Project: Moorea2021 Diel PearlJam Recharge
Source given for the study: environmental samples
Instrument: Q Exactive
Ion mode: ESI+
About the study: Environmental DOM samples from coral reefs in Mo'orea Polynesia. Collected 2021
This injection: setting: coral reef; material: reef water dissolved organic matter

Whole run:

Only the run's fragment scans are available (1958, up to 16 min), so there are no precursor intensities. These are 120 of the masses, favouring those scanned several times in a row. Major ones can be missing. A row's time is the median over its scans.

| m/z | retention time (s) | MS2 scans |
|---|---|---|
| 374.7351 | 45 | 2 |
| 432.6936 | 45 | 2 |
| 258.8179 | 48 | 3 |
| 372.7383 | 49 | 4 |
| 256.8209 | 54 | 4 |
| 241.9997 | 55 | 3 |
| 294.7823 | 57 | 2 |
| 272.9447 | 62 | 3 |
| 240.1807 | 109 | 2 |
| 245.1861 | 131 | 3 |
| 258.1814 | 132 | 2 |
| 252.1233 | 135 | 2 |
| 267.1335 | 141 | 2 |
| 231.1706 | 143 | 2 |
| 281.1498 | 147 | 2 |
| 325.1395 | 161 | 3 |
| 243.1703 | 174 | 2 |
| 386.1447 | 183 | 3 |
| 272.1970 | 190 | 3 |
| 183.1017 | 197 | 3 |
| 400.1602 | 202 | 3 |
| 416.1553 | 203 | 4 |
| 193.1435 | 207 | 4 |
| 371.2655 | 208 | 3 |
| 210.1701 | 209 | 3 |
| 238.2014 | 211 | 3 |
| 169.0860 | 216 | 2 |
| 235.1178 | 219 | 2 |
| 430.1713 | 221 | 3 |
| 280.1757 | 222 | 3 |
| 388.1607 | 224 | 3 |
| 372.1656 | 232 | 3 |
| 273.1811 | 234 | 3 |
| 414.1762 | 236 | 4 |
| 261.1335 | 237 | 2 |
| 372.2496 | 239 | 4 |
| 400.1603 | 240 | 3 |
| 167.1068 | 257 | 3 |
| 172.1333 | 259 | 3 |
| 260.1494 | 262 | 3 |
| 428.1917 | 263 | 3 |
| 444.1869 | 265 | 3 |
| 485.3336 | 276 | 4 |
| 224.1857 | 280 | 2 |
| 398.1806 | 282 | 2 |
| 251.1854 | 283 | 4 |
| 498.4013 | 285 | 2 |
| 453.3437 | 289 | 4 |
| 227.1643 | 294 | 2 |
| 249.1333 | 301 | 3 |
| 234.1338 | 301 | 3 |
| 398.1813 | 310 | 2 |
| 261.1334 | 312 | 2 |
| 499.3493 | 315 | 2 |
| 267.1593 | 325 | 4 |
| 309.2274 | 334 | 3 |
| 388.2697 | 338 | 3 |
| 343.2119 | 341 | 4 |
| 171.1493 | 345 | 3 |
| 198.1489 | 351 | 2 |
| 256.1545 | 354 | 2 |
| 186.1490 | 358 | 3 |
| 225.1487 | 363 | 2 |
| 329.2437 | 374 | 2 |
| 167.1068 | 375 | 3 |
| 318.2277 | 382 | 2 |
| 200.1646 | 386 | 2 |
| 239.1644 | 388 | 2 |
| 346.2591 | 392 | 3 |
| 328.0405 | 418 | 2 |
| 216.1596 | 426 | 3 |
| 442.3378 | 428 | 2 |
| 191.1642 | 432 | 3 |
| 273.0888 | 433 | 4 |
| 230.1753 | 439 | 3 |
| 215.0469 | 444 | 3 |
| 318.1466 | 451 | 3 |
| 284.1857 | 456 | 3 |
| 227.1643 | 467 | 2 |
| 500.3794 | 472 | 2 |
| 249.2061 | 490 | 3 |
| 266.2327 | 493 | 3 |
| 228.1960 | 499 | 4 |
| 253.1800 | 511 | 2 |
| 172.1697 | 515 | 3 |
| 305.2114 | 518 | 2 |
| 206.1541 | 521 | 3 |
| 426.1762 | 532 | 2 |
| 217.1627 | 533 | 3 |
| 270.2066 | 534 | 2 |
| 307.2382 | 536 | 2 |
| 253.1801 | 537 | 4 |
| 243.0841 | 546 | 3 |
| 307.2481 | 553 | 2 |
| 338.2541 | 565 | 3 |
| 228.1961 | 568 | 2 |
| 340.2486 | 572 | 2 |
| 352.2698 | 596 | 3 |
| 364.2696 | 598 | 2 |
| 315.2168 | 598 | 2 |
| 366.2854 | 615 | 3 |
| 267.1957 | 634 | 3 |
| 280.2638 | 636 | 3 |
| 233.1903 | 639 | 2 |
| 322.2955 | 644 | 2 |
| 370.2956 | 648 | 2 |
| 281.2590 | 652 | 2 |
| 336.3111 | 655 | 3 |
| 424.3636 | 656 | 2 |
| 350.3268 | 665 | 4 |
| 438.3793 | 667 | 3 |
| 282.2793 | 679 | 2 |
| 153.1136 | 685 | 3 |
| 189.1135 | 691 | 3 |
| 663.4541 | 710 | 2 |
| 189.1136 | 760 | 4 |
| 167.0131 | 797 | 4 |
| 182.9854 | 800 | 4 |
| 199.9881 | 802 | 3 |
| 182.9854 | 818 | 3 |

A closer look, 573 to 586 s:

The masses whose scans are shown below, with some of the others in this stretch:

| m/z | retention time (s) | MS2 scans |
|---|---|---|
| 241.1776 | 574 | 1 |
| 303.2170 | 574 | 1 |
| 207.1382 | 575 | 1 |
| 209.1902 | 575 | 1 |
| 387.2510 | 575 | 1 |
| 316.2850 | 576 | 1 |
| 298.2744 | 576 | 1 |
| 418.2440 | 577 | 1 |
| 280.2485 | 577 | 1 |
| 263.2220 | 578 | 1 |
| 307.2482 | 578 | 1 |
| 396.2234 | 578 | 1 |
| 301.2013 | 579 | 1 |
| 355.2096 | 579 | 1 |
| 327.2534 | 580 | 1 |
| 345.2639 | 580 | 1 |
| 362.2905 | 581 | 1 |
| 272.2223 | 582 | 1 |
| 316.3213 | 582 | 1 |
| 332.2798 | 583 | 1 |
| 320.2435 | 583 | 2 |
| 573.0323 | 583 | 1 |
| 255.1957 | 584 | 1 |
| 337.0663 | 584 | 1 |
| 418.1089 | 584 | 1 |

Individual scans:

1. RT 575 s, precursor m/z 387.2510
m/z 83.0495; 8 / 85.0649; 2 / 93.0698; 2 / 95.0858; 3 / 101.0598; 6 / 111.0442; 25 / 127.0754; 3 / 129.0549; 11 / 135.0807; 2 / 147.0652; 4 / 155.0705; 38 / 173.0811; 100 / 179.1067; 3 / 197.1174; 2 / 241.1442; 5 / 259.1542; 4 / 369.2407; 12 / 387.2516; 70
Ranked ion formulas (unconfirmed): C22H36NaO4+ 0.34. Neutral losses: H2O to 369.2407. Fragments with one fitting formula: 173.0811 C8H13O4+, 155.0705 C8H11O3+, 129.0549 C6H9O3+, 111.0442 C6H7O2+, 101.0598 C5H9O2+, 83.0495 C5H7O+.

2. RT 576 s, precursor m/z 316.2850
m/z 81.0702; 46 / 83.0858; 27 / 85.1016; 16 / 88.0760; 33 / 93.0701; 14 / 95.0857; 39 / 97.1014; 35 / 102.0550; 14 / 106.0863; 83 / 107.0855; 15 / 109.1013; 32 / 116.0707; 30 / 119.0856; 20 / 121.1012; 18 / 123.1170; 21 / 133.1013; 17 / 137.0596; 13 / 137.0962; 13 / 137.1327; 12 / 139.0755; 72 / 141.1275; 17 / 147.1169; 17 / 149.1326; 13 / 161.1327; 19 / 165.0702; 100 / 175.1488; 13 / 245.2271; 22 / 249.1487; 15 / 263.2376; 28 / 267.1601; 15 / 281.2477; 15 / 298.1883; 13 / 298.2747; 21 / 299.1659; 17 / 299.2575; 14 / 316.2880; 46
The ion is C18H38NO3+.
Peaks: 316.2880 C18H38NO3+ precursor; 299.2575 C18H35O3+ (NH3 lost); 298.2747 C18H36NO2+ (H2O lost); 281.2477 C18H33O2+ (H2O + NH3 lost); 263.2376 C18H31O+ (2 H2O + NH3 lost); 245.2271 C18H29+; 161.1327 C12H17+; 149.1326 C11H17+; 147.1169 C11H15+; 141.1275 C9H17O+ (C9H21NO2 lost); 139.0755 C8H11O2+; 137.1327 C10H17+; 137.0962 C9H13O+; 133.1013 C10H13+; 123.1170 C9H15+; 121.1012 C9H13+; 119.0856 C9H11+; 109.1013 C8H13+; 107.0855 C8H11+; 97.1014 C7H13+; 95.0857 C7H11+; 93.0701 C7H9+; 85.1016 C6H13+; 83.0858 C6H11+; 81.0702 C6H9+

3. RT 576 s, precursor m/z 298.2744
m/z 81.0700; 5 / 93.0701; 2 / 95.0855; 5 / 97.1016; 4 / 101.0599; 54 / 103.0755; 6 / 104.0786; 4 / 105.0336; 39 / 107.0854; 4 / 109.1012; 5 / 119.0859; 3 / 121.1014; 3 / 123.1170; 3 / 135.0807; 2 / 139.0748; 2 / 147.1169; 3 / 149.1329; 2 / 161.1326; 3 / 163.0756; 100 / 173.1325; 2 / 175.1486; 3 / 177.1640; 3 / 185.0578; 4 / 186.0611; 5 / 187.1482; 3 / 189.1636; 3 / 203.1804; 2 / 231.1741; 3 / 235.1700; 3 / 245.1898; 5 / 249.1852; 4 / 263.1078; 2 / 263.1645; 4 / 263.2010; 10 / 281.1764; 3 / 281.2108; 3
The ion is C18H36NO2+.

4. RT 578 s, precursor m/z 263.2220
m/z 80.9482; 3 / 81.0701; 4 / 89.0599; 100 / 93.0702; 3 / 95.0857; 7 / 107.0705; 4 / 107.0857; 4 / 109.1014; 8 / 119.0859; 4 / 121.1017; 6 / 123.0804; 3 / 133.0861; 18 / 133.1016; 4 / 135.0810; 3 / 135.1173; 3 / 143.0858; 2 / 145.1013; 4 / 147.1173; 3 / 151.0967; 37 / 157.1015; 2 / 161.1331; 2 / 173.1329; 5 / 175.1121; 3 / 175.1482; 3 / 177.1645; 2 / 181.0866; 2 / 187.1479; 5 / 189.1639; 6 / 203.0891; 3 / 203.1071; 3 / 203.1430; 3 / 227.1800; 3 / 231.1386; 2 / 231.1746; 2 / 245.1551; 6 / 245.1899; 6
Likely 2-[2-(2-octoxyethoxy)ethoxy]ethanol, CCCCCCCCOCCOCCOCCO (C14H30O4, [M+H]+).
Peaks: 151.0967 C6H15O4+ (piece *OCCOCCOCCO); 121.1017 C9H13+; 109.1014 C8H13+; 107.0857 C8H11+; 107.0705 C4H11O3+ (piece *OCCOCCO); 95.0857 C7H11+
Structure candidates for C14H30O4 [M+H]+, most likely first: 2-[2-(2-octoxyethoxy)ethoxy]ethanol, CCCCCCCCOCCOCCOCCO: 0.73; 2-[2-[2-(2-ethylhexoxy)ethoxy]ethoxy]ethanol, CCCCC(CC)COCCOCCOCCO: 0.03; other: 0.24

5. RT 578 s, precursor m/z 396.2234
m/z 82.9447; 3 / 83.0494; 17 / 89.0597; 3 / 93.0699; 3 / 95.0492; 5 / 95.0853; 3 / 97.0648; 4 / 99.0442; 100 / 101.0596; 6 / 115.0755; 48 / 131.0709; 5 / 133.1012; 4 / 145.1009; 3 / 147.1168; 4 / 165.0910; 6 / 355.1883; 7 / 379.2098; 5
C17H34NO9+; most likely C17H30O9 as [M+NH4]+. No structure assigned.
Peaks: 165.0910 C10H13O2+; 131.0709 C6H11O3+; 115.0755 C6H11O2+; 101.0596 C5H9O2+; 99.0442 C5H7O2+; 95.0492 C6H7O+; 83.0494 C5H7O+

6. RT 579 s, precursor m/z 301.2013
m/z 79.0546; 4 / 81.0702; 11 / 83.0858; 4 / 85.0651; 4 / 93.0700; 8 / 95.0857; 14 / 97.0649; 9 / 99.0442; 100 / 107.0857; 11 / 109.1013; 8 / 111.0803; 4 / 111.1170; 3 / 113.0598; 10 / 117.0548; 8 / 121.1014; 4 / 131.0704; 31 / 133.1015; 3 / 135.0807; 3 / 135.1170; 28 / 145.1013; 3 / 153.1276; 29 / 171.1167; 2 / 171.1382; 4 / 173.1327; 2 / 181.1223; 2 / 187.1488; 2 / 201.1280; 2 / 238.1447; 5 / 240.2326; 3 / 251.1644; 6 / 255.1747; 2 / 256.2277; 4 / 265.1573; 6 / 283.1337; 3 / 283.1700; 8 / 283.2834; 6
C16H29O5+; most likely C16H28O5 as [M+H]+. No structure assigned.
Peaks: 251.1644 C15H23O3+; 171.1382 C10H19O2+ (C6H10O3 lost); 153.1276 C10H17O+ (C6H12O4 lost); 135.1170 C10H15+ (C6H14O5 lost); 131.0704 C6H11O3+ (C10H18O2 lost); 117.0548 C5H9O3+ (C11H20O2 lost); 113.0598 C6H9O2+ (C10H20O3 lost); 111.0803 C7H11O+ (C9H18O4 lost); 109.1013 C8H13+ (C8H16O5 lost); 107.0857 C8H11+ (C8H18O5 lost); 99.0442 C5H7O2+; 97.0649 C6H9O+; 95.0857 C7H11+; 93.0700 C7H9+; 81.0702 C6H9+

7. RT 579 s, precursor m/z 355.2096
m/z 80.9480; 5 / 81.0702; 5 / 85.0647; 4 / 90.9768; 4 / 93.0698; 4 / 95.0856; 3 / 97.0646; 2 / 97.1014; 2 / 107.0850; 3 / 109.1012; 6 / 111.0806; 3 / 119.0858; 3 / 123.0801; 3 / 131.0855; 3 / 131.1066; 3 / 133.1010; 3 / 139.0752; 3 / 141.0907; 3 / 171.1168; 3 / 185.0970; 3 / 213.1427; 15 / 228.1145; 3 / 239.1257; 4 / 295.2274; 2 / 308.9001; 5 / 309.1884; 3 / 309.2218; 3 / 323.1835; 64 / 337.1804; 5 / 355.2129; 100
Neutral losses: CH4O to 323.1835. Fragments with one fitting formula: 109.1012 C8H13+, 93.0698 C7H9+, 85.0647 C5H9O+, 81.0702 C6H9+.

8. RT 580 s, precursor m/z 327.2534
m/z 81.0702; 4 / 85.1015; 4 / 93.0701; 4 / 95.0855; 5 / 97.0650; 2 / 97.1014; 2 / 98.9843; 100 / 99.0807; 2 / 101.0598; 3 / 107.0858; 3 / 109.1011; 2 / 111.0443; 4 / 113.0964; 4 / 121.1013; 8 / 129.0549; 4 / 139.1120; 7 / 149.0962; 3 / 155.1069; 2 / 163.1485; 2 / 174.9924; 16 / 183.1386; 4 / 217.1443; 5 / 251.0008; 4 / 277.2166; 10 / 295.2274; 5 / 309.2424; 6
C19H35O4+; most likely C19H34O4 as [M+H]+. No structure assigned. Some main peaks are unassigned, so the spectrum may be mixed.

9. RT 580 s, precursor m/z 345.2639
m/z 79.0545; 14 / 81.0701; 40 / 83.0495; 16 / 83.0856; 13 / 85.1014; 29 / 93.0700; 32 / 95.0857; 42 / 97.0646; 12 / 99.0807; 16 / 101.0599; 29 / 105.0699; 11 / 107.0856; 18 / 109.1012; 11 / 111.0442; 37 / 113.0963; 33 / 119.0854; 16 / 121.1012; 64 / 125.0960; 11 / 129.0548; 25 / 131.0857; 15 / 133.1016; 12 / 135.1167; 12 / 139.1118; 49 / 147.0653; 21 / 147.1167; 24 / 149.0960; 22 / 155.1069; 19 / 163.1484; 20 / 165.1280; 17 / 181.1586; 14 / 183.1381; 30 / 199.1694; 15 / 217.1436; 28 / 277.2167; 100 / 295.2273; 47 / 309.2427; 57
A weak lead: FA 18:1;O3 methyl ester, C19H36O5, [M+H]+.
Peaks: 309.2427 C19H33O3+ (2 H2O lost); 295.2273 C18H31O3+; 277.2167 C18H29O2+; 217.1436 C11H21O4+ (C8H16O lost); 199.1694 C12H23O2+ (C7H14O3 lost); 183.1381 C11H19O2+ (C8H18O3 lost); 181.1586 C12H21O+ (C7H16O4 lost); 165.1280 C11H17O+; 163.1484 C12H19+; 155.1069 C9H15O2+ (C10H22O3 lost); 149.0960 C10H13O+; 147.1167 C11H15+; 147.0653 C6H11O4+ (C13H26O lost); 139.1118 C9H15O+; 135.1167 C10H15+; 133.1016 C10H13+; 131.0857 C10H11+; 129.0548 C6H9O3+; 125.0960 C8H13O+; 121.1012 C9H13+; 119.0854 C9H11+; 113.0963 C7H13O+; 111.0442 C6H7O2+; 109.1012 C8H13+; 107.0856 C8H11+; 105.0699 C8H9+; 101.0599 C5H9O2+; 99.0807 C6H11O+; 97.0646 C6H9O+; 95.0857 C7H11+; 93.0700 C7H9+; 85.1014 C6H13+; 83.0856 C6H11+; 83.0495 C5H7O+; 81.0701 C6H9+; 79.0545 C6H7+

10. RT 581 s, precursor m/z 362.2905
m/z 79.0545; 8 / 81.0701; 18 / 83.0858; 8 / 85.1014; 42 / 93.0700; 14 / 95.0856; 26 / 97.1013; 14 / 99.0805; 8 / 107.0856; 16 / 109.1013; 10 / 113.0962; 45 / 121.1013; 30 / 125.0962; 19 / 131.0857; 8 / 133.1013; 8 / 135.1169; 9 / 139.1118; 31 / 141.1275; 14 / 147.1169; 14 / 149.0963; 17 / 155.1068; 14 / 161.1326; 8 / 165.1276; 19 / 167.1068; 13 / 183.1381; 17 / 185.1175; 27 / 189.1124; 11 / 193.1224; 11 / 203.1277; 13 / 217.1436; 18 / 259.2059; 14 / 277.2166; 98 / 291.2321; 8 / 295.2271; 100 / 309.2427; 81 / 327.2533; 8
Elutes with scan 9, and together they fit one molecule, C19H36O5, as [M+H]+ there and [M+NH4]+ here. A weak lead: FA 18:1;O3 methyl ester, C19H36O5, [M+NH4]+.
Peaks: 327.2533 C19H35O4+ (H2O + NH3 lost); 309.2427 C19H33O3+ (2 H2O + NH3 lost); 295.2271 C18H31O3+; 291.2321 C19H31O2+; 277.2166 C18H29O2+; 259.2059 C18H27O+; 217.1436 C11H21O4+ (C8H19NO lost); 203.1277 C10H19O4+ (C9H21NO lost); 193.1224 C12H17O2+; 189.1124 C9H17O4+ (C10H23NO lost); 185.1175 C10H17O3+; 183.1381 C11H19O2+; 167.1068 C10H15O2+; 165.1276 C11H17O+; 161.1326 C12H17+; 155.1068 C9H15O2+; 149.0963 C10H13O+; 147.1169 C11H15+; 141.1275 C9H17O+; 139.1118 C9H15O+; 135.1169 C10H15+; 133.1013 C10H13+; 131.0857 C10H11+; 125.0962 C8H13O+; 121.1013 C9H13+; 113.0962 C7H13O+; 109.1013 C8H13+; 107.0856 C8H11+; 99.0805 C6H11O+; 97.1013 C7H13+; 95.0856 C7H11+; 93.0700 C7H9+; 85.1014 C6H13+; 83.0858 C6H11+; 81.0701 C6H9+; 79.0545 C6H7+

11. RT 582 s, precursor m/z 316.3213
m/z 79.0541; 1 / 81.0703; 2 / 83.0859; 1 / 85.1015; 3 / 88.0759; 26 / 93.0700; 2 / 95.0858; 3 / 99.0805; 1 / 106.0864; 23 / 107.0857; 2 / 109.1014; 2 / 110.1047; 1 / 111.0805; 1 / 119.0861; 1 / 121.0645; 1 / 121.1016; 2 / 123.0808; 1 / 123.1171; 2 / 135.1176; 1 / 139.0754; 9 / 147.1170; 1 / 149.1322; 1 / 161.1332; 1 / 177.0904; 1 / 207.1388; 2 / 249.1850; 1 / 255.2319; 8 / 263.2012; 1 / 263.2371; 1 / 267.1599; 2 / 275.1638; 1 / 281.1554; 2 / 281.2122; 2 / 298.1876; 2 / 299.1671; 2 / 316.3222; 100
Ion formula probably C19H42NO2+. A better scan would help confirm this.
Peaks: 316.3222 C19H42NO2+ precursor; 149.1322 C11H17+; 135.1176 C10H15+; 123.1171 C9H15+; 121.1016 C9H13+; 111.0805 C7H11O+; 109.1014 C8H13+; 107.0857 C8H11+; 106.0864 C4H12NO2+; 99.0805 C6H11O+; 95.0858 C7H11+; 93.0700 C7H9+; 88.0759 C4H10NO+; 85.1015 C6H13+; 83.0859 C6H11+; 81.0703 C6H9+; 79.0541 C6H7+
Structure candidates for C19H38O2 [M+NH4]+, most likely first: FA 19:0, CCCCCCCCCCCCCCCCCCC(=O)O: 0.23; Methyl stearate, CCCCCCCCCCCCCCCCCC(=O)OC: 0.15; other: 0.62

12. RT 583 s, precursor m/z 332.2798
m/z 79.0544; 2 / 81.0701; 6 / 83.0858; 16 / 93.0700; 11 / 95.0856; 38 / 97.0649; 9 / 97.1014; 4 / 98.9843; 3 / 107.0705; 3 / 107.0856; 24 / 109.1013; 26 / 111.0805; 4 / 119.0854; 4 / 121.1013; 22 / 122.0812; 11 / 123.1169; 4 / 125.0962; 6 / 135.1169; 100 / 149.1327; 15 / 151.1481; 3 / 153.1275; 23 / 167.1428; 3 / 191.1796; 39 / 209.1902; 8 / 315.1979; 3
C18H38NO4+; most likely C18H34O4 as [M+NH4]+. No structure assigned.
Peaks: 153.1275 C10H17O+; 149.1327 C11H17+; 135.1169 C10H15+; 125.0962 C8H13O+; 123.1169 C9H15+; 121.1013 C9H13+; 119.0854 C9H11+; 109.1013 C8H13+; 107.0856 C8H11+; 97.0649 C6H9O+; 95.0856 C7H11+; 93.0700 C7H9+; 83.0858 C6H11+; 81.0701 C6H9+
Structure candidates for C18H34O4 [M+NH4]+, most likely first: CC(C)CC(C)(C#CC(C)(CC(C)C)OCCO)OCCO: 0.29; other: 0.71

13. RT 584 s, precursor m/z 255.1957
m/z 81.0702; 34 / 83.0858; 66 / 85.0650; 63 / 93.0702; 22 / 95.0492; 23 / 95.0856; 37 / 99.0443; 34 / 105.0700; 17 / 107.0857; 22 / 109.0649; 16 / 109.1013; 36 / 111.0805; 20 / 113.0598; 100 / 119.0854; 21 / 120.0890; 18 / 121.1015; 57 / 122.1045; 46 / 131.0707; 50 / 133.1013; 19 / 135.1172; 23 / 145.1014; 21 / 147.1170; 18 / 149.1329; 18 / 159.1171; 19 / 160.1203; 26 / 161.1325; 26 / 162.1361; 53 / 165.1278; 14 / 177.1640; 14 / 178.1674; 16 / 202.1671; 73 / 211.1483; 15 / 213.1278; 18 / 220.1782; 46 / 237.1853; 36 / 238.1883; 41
C15H27O3+; most likely C15H26O3 as [M+H]+. No structure assigned.
Peaks: 237.1853 C15H25O2+ (H2O lost); 177.1640 C13H21+ (C2H6O3 lost); 165.1278 C11H17O+ (C4H10O2 lost); 161.1325 C12H17+; 159.1171 C12H15+; 149.1329 C11H17+ (C4H10O3 lost); 135.1172 C10H15+ (C5H12O3 lost); 133.1013 C10H13+; 131.0707 C6H11O3+ (C9H16 lost); 121.1015 C9H13+ (C6H14O3 lost); 119.0854 C9H11+; 113.0598 C6H9O2+ (C9H18O lost); 111.0805 C7H11O+ (C8H16O2 lost); 109.1013 C8H13+ (C7H14O3 lost); 109.0649 C7H9O+ (C8H18O2 lost); 107.0857 C8H11+ (C7H16O3 lost); 105.0700 C8H9+; 99.0443 C5H7O2+ (C10H20O lost); 95.0856 C7H11+ (C8H16O3 lost); 95.0492 C6H7O+ (C9H20O2 lost); 93.0702 C7H9+ (C8H18O3 lost); 85.0650 C5H9O+ (C10H18O2 lost); 83.0858 C6H11+ (C9H16O3 lost); 81.0702 C6H9+ (C9H18O3 lost)

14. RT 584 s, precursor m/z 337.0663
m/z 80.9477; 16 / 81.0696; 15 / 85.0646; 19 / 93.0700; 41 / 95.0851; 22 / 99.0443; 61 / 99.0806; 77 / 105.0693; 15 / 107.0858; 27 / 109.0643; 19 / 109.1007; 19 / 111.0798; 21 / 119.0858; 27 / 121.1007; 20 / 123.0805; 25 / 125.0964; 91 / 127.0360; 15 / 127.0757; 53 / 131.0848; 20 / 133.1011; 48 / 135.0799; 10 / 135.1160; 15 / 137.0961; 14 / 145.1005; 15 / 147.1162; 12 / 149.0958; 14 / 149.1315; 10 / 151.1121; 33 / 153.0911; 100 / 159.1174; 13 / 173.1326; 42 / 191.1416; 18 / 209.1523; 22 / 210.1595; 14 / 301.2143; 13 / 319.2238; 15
Ranked ion formulas (unconfirmed): C16H18O4PS+ 0.49; C14H13N2O8+ 0.23. Fragments with one fitting formula: 137.0961 C9H13O+, 133.1011 C10H13+, 127.0757 C7H11O2+, 125.0964 C8H13O+, 123.0805 C8H11O+, 119.0858 C9H11+, 109.1007 C8H13+, 107.0858 C8H11+, 99.0806 C6H11O+, 99.0443 C5H7O2+, 95.0851 C7H11+, 93.0700 C7H9+, 85.0646 C5H9O+, 81.0696 C6H9+.

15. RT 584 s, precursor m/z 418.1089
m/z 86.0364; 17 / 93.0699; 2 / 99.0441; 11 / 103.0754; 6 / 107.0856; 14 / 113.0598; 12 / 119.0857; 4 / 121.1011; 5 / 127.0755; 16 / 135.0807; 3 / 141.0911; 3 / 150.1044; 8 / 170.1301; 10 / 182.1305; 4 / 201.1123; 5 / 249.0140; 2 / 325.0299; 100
Ranked ion formulas (unconfirmed): C15H20N3O11+ 0.65. If right, neutral C15H19N3O11, [M+H]+. Under C15H20N3O11+: peaks explained: 325.0299 C12H9N2O9+, 201.1123 C10H17O4+, 127.0755 C7H11O2+, 121.1011 C9H13+, 113.0598 C6H9O2+, 107.0856 C8H11+, 103.0754 C5H11O2+, 99.0441 C5H7O2+.

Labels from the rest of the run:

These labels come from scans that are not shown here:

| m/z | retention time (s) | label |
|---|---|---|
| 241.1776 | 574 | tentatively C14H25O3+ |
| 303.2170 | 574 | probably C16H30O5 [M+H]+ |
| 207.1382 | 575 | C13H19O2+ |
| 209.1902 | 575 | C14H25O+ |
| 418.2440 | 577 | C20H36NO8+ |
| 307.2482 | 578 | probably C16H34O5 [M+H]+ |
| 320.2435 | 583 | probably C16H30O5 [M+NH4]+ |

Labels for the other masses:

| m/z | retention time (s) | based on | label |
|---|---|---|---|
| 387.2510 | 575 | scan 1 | not assigned |
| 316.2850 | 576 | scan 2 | C18H38NO3+ |
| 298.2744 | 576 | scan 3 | probably C18H36NO2+ |
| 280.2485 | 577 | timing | probably [M+NH4]+ of the molecule that gives 263.2220 (likely 2-[2-(2-octoxyethoxy)ethoxy]ethanol), usually a lab contaminant |
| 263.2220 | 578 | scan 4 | likely 2-[2-(2-octoxyethoxy)ethoxy]ethanol, C14H30O4 [M+H]+, usually a lab contaminant |
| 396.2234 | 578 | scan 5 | probably C17H30O9 [M+NH4]+ |
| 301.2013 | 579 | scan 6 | probably C16H28O5 [M+H]+ |
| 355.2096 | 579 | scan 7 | not assigned |
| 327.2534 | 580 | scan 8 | probably C19H34O4 [M+H]+ (the spectrum may be mixed) |
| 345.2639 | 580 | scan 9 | tentatively FA 18:1;O3 methyl ester, C19H36O5 [M+H]+ |
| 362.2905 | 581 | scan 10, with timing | probably [M+NH4]+ of the molecule that gives 345.2639 (tentatively FA 18:1;O3 methyl ester) |
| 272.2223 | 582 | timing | probably [M+NH4]+ of the molecule that gives 255.1957 (C15H26O3) |
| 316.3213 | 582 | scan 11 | tentatively C19H42NO2+ |
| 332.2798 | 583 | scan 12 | probably C18H34O4 [M+NH4]+ |
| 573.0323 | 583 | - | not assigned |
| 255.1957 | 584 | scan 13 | probably C15H26O3 [M+H]+ |
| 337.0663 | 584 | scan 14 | not assigned |
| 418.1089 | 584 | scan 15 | not assigned |

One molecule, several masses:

- At 578 s, 2 masses probably come from one molecule, likely 2-[2-(2-octoxyethoxy)ethoxy]ethanol (C14H30O4), usually a lab contaminant: 263.2220 [M+H]+ and 280.2485 [M+NH4]+.
- At 580 s, 2 masses probably come from one molecule, tentatively FA 18:1;O3 methyl ester (C19H36O5): 345.2639 [M+H]+ and 362.2905 [M+NH4]+.
- At 584 s, 2 masses probably come from one molecule, C15H26O3: 255.1957 [M+H]+ and 272.2223 [M+NH4]+.